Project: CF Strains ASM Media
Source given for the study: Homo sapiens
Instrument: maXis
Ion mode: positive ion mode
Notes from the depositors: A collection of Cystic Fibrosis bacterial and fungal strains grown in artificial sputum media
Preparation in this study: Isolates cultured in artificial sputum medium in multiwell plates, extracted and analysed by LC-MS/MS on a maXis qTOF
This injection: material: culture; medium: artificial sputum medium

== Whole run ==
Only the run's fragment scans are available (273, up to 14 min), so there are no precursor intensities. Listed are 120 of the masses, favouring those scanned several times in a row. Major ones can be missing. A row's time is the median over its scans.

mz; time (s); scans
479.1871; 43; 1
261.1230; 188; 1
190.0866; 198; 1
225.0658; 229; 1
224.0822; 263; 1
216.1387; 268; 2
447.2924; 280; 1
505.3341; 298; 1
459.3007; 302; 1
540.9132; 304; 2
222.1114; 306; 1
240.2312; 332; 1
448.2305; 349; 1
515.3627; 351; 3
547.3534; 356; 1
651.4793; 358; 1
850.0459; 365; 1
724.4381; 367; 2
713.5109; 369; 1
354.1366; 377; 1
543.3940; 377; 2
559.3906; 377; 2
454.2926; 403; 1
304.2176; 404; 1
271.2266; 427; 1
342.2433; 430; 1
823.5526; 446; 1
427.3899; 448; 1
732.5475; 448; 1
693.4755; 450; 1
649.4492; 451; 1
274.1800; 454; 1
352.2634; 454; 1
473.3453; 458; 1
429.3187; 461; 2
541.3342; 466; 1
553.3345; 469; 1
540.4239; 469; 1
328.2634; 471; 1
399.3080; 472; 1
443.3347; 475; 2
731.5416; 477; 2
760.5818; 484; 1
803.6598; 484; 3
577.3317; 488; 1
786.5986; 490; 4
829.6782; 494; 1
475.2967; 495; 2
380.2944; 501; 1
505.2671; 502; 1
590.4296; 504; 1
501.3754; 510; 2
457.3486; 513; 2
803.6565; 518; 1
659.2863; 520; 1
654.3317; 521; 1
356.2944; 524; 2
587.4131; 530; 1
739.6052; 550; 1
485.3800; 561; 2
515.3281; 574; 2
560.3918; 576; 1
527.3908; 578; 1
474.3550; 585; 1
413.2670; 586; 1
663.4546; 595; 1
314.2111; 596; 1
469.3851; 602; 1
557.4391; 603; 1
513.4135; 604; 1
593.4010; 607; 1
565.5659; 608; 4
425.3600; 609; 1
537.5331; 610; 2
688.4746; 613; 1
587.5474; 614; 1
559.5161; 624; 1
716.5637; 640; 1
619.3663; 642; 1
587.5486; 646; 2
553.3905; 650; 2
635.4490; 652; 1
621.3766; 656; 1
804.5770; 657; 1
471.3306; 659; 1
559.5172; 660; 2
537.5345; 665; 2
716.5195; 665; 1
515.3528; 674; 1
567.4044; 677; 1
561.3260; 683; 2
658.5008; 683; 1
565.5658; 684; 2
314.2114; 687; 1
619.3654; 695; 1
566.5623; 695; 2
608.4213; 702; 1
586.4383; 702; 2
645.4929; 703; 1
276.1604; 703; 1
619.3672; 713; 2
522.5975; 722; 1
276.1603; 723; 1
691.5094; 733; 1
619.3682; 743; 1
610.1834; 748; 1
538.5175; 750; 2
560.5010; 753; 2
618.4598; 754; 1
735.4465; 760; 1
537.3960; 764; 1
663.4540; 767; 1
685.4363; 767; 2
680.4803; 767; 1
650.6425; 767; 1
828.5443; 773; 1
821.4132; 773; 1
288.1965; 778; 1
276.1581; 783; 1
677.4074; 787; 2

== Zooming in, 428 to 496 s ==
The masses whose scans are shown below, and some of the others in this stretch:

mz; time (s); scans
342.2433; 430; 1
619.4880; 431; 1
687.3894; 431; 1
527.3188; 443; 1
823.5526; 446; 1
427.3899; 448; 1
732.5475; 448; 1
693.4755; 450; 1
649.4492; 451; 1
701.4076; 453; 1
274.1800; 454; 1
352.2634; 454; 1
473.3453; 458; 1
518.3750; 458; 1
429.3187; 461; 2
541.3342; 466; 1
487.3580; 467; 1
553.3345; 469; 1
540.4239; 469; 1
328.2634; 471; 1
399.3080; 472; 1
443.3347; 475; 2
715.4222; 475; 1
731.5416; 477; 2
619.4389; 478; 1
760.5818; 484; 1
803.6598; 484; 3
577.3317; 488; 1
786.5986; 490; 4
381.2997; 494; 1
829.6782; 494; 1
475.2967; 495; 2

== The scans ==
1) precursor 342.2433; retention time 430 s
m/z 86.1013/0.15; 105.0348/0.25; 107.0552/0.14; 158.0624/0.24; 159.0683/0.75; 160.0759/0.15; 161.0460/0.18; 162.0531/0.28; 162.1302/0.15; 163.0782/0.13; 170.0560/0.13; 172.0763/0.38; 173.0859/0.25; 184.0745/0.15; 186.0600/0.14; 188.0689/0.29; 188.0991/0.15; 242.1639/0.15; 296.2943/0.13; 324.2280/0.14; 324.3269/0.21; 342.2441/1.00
Best ion formula, uncertain: C22H32NO2+. Some main peaks are unassigned, so the spectrum may be mixed.

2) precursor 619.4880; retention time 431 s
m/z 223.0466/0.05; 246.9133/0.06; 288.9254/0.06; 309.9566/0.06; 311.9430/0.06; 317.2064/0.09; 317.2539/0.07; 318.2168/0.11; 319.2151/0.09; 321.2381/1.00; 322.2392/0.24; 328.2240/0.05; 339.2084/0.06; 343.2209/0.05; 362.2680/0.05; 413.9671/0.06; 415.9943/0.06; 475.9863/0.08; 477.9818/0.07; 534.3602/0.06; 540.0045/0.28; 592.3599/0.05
Best ion formula, uncertain: C36H68NaO6+. A better scan would help confirm this.
Peaks:
317.2064 C18H30NaO3+
321.2381 C18H34NaO3+

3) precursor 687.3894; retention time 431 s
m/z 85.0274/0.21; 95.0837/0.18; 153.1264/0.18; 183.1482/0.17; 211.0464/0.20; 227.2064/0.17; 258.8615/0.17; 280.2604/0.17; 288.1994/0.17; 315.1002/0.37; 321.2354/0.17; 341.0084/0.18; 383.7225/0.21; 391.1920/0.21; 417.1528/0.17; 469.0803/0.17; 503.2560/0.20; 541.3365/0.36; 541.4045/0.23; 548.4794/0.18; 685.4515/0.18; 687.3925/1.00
Best ion formula, uncertain: C33H60NaO13+. A better scan would help confirm this.

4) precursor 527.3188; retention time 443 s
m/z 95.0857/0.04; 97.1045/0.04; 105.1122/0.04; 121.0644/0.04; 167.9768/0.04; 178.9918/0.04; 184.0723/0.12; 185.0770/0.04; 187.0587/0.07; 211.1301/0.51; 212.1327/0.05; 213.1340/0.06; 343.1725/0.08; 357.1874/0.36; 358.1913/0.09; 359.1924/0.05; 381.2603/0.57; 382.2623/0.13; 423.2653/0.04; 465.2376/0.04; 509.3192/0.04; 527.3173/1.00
[M+Na]+ of C26H48O9; probably Rha-C10-C10, CCCCCCCC(CC(=O)O)OC(=O)CC(CCCCCCC)OC1OC(C)C(O)C(O)C1O or a near isomer.
Peaks:
95.0857 C7H11+
121.0644 C8H9O+
211.1301 C10H20NaO3+
357.1874 C16H30NaO7+
381.2603 C20H38NaO5+
527.3173 C26H48NaO9+ precursor

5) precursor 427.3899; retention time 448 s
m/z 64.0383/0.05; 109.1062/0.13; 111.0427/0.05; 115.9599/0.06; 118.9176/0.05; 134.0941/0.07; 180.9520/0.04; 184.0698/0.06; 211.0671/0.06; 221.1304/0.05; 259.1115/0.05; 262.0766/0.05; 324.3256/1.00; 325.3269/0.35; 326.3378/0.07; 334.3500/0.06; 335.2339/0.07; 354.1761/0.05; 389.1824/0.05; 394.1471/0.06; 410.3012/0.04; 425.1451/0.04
Ion C25H51N2O3+, likely [M+H]+ of C25H50N2O3; structure open.
Peaks:
64.0383 CH6NO2+
111.0427 C6H7O2+
324.3256 C21H42NO+
Possible structures for C25H50N2O3 [M+H]+ (probability):
carboxymethyl-dimethyl-[3-(octadecanoylamino)propyl]azanium, CCCCCCCCCCCCCCCCCC(=O)NCCC[N+](C)(C)CC(=O)[O-] 0.31
CC(C)CCCCCCCCCCCCCCC(=O)NCCC[N+](C)(C)CC(=O)[O-] 0.05
none of these 0.64

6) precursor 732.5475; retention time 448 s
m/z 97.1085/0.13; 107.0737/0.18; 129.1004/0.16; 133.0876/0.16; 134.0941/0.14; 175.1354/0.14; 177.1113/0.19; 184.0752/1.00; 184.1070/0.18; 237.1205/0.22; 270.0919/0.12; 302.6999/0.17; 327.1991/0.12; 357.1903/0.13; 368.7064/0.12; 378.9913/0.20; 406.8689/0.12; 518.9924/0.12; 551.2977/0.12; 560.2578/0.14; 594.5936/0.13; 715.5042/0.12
Best ion formula, uncertain: C40H79NO8P+. A better scan would help confirm this.

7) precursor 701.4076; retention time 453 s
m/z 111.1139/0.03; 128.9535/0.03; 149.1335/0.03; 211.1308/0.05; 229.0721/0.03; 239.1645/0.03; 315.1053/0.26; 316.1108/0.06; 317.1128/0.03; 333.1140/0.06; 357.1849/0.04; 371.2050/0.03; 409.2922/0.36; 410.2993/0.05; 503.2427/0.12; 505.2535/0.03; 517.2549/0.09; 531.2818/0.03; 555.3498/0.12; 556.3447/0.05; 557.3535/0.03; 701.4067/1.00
[M+Na]+ of C34H62O13; a weak lead is CCCCCCCCCC(CC(=O)O)OC(=O)CC(CCCCCCC)OC1OC(C)C(O)C(O)C1OC1OC(C)C(O)C(O)C1O or something close to it.
Peaks:
149.1335 C11H17+
211.1308 C10H20NaO3+
229.0721 C10H13O6+
239.1645 C14H23O3+
503.2427 C22H40NaO11+
555.3498 C28H52NaO9+
701.4067 C34H62NaO13+ precursor
Possible structures for C34H62O13 [M+Na]+ (probability):
CCCCCCCCCC(CC(=O)O)OC(=O)CC(CCCCCCC)OC1OC(C)C(O)C(O)C1OC1OC(C)C(O)C(O)C1O 0.38
none of these 0.62

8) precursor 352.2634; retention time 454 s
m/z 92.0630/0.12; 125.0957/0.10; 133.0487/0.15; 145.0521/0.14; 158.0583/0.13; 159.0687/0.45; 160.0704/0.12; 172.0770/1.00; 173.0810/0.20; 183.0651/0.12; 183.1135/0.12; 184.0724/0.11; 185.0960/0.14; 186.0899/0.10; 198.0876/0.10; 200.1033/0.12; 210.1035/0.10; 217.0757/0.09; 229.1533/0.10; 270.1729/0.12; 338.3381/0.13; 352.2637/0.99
Best ion formula, uncertain: C24H34NO+.
Peaks:
125.0957 C8H13O+
172.0770 C11H10NO+
185.0960 C13H13O+
186.0899 C12H12NO+
352.2637 C24H34NO+ precursor
Possible structures for C24H33NO [M+H]+ (probability):
2-pentadeca-6,9-dienyl-1H-quinolin-4-one, CCCCCC=CCC=CCCCCCc1cc(=O)c2ccccc2[nH]1 0.48
none of these 0.52

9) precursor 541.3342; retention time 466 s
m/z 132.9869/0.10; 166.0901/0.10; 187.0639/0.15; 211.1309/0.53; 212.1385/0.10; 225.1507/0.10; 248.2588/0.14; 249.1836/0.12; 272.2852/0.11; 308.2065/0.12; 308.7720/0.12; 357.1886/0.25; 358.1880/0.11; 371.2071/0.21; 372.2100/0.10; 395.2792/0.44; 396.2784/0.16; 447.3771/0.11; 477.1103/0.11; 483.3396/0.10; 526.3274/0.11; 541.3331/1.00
Best ion formula, uncertain: C27H50NaO9+. A better scan would help confirm this.

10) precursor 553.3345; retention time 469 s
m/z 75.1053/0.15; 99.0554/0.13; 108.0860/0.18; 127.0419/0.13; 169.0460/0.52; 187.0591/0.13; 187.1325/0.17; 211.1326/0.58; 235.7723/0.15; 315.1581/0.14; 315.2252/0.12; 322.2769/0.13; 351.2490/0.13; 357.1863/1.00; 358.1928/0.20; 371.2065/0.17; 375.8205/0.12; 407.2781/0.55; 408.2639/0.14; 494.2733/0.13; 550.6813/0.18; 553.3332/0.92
Ion C28H50NaO9+, likely [M+Na]+ of C28H50O9; structure open. A better scan would help confirm this.
Peaks:
169.0460 C6H10NaO4+
187.1325 C10H19O3+
211.1326 C12H19O3+
351.2490 C19H36NaO4+
357.1863 C16H30NaO7+
553.3332 C28H50NaO9+ precursor
Possible structures for C28H50O9 [M+Na]+ (probability):
CCCCCCC=CCC(CC(=O)OC(CCCCCCC)CC(=O)O)OC1OC(C)C(O)C(O)C1O 0.11
CCCCCCCC=CC(CC(=O)O)OC(=O)CC(CCCCCCC)OC1OC(C)C(O)C(O)C1O (in silico) 0.10
none of these 0.79

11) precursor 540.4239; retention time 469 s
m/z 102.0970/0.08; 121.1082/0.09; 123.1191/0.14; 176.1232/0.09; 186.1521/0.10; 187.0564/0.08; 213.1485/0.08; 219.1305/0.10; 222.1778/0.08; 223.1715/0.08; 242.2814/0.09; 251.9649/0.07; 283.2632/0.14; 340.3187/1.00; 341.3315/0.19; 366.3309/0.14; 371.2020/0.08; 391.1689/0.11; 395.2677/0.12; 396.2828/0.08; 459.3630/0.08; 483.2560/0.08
Best ion formula, uncertain: C31H58NO6+.
Peaks:
213.1485 C12H21O3+
283.2632 C18H35O2+
340.3187 C21H42NO2+

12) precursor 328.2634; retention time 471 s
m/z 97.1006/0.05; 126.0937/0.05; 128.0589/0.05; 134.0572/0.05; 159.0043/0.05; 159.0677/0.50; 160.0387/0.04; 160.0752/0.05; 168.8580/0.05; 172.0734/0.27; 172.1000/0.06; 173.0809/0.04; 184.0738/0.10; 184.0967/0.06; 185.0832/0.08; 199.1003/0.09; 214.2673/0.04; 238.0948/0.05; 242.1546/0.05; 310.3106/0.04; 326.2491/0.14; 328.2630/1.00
Ion C22H34NO+, likely [M+H]+ of C22H33NO; structure open.

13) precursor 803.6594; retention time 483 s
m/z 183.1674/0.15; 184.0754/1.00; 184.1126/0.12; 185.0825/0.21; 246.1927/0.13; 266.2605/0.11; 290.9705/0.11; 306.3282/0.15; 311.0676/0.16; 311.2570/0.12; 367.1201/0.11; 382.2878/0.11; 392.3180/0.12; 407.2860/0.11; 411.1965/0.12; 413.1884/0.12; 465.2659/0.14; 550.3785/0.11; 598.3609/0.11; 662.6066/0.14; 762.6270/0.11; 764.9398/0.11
Best ion formula, uncertain: C45H92N2O7P+.
Peaks:
184.0754 C12H10NO+
184.1126 C13H14N+
311.2570 C19H35O3+
392.3180 C24H42NO3+
662.6066 C42H80NO4+

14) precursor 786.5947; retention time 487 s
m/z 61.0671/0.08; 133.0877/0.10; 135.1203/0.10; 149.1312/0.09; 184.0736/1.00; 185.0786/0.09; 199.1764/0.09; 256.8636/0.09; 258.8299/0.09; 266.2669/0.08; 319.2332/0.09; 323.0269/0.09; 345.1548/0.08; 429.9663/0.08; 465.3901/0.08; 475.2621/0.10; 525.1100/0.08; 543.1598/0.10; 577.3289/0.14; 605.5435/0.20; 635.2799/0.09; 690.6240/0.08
Composition C44H85NO8P+; not identified further. A better scan would help confirm this.
Peaks:
149.1312 C11H17+
184.0736 C5H15NO4P+
465.3901 C29H53O4+

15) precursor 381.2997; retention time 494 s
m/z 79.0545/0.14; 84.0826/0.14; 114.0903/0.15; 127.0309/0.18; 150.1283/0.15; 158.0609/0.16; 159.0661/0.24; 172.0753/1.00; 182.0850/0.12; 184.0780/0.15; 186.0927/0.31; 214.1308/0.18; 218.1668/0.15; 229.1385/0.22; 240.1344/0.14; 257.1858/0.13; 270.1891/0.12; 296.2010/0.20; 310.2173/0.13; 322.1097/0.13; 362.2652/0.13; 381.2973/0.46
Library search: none. No formula scored well. Fragments with one fitting formula: 150.1283 C10H16N+, 79.0545 C6H7+.

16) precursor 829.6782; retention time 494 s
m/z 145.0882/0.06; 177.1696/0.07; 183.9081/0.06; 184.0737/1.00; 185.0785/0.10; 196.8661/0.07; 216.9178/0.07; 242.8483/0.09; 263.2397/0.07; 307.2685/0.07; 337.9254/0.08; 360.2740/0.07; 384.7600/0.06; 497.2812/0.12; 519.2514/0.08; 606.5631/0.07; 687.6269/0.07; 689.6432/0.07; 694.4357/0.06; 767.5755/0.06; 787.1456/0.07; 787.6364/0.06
Best ion formula, uncertain: C47H94N2O7P+.
Peaks:
184.0737 C5H15NO4P+
787.6364 C44H88N2O7P+

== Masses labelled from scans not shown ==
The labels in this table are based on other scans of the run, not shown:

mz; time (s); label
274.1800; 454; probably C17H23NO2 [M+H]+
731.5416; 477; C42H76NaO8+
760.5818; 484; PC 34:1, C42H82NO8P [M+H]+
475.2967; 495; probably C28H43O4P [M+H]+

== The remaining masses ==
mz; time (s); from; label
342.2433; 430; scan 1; tentatively C22H32NO2+ (the spectrum may be mixed)
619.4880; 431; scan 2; tentatively C36H68NaO6+
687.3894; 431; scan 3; tentatively C33H60NaO13+
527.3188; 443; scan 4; likely Rha-C10-C10 or an isomer, C26H48O9 [M+Na]+
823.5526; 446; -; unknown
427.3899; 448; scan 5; probably C25H50N2O3 [M+H]+
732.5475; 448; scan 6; tentatively C40H79NO8P+
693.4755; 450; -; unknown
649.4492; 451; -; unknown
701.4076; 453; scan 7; tentatively CCCCCCCCCC(CC(=O)O)OC(=O)CC(CCCCCCC)OC1OC(C)C(O)C(O)C1OC1OC(C)C(O)C(O)C1O or an isomer, C34H62O13 [M+Na]+
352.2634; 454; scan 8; tentatively C24H34NO+
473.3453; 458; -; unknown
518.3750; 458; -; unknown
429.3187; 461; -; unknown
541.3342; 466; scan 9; tentatively C27H50NaO9+
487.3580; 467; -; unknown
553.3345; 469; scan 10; probably C28H50O9 [M+Na]+
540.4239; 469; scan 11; tentatively C31H58NO6+
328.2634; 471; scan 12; probably C22H33NO [M+H]+
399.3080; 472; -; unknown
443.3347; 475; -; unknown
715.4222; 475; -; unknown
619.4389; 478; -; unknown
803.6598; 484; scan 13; tentatively C45H92N2O7P+
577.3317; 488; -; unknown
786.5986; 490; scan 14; probably C44H85NO8P+
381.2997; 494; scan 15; unknown
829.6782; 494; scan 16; tentatively C47H94N2O7P+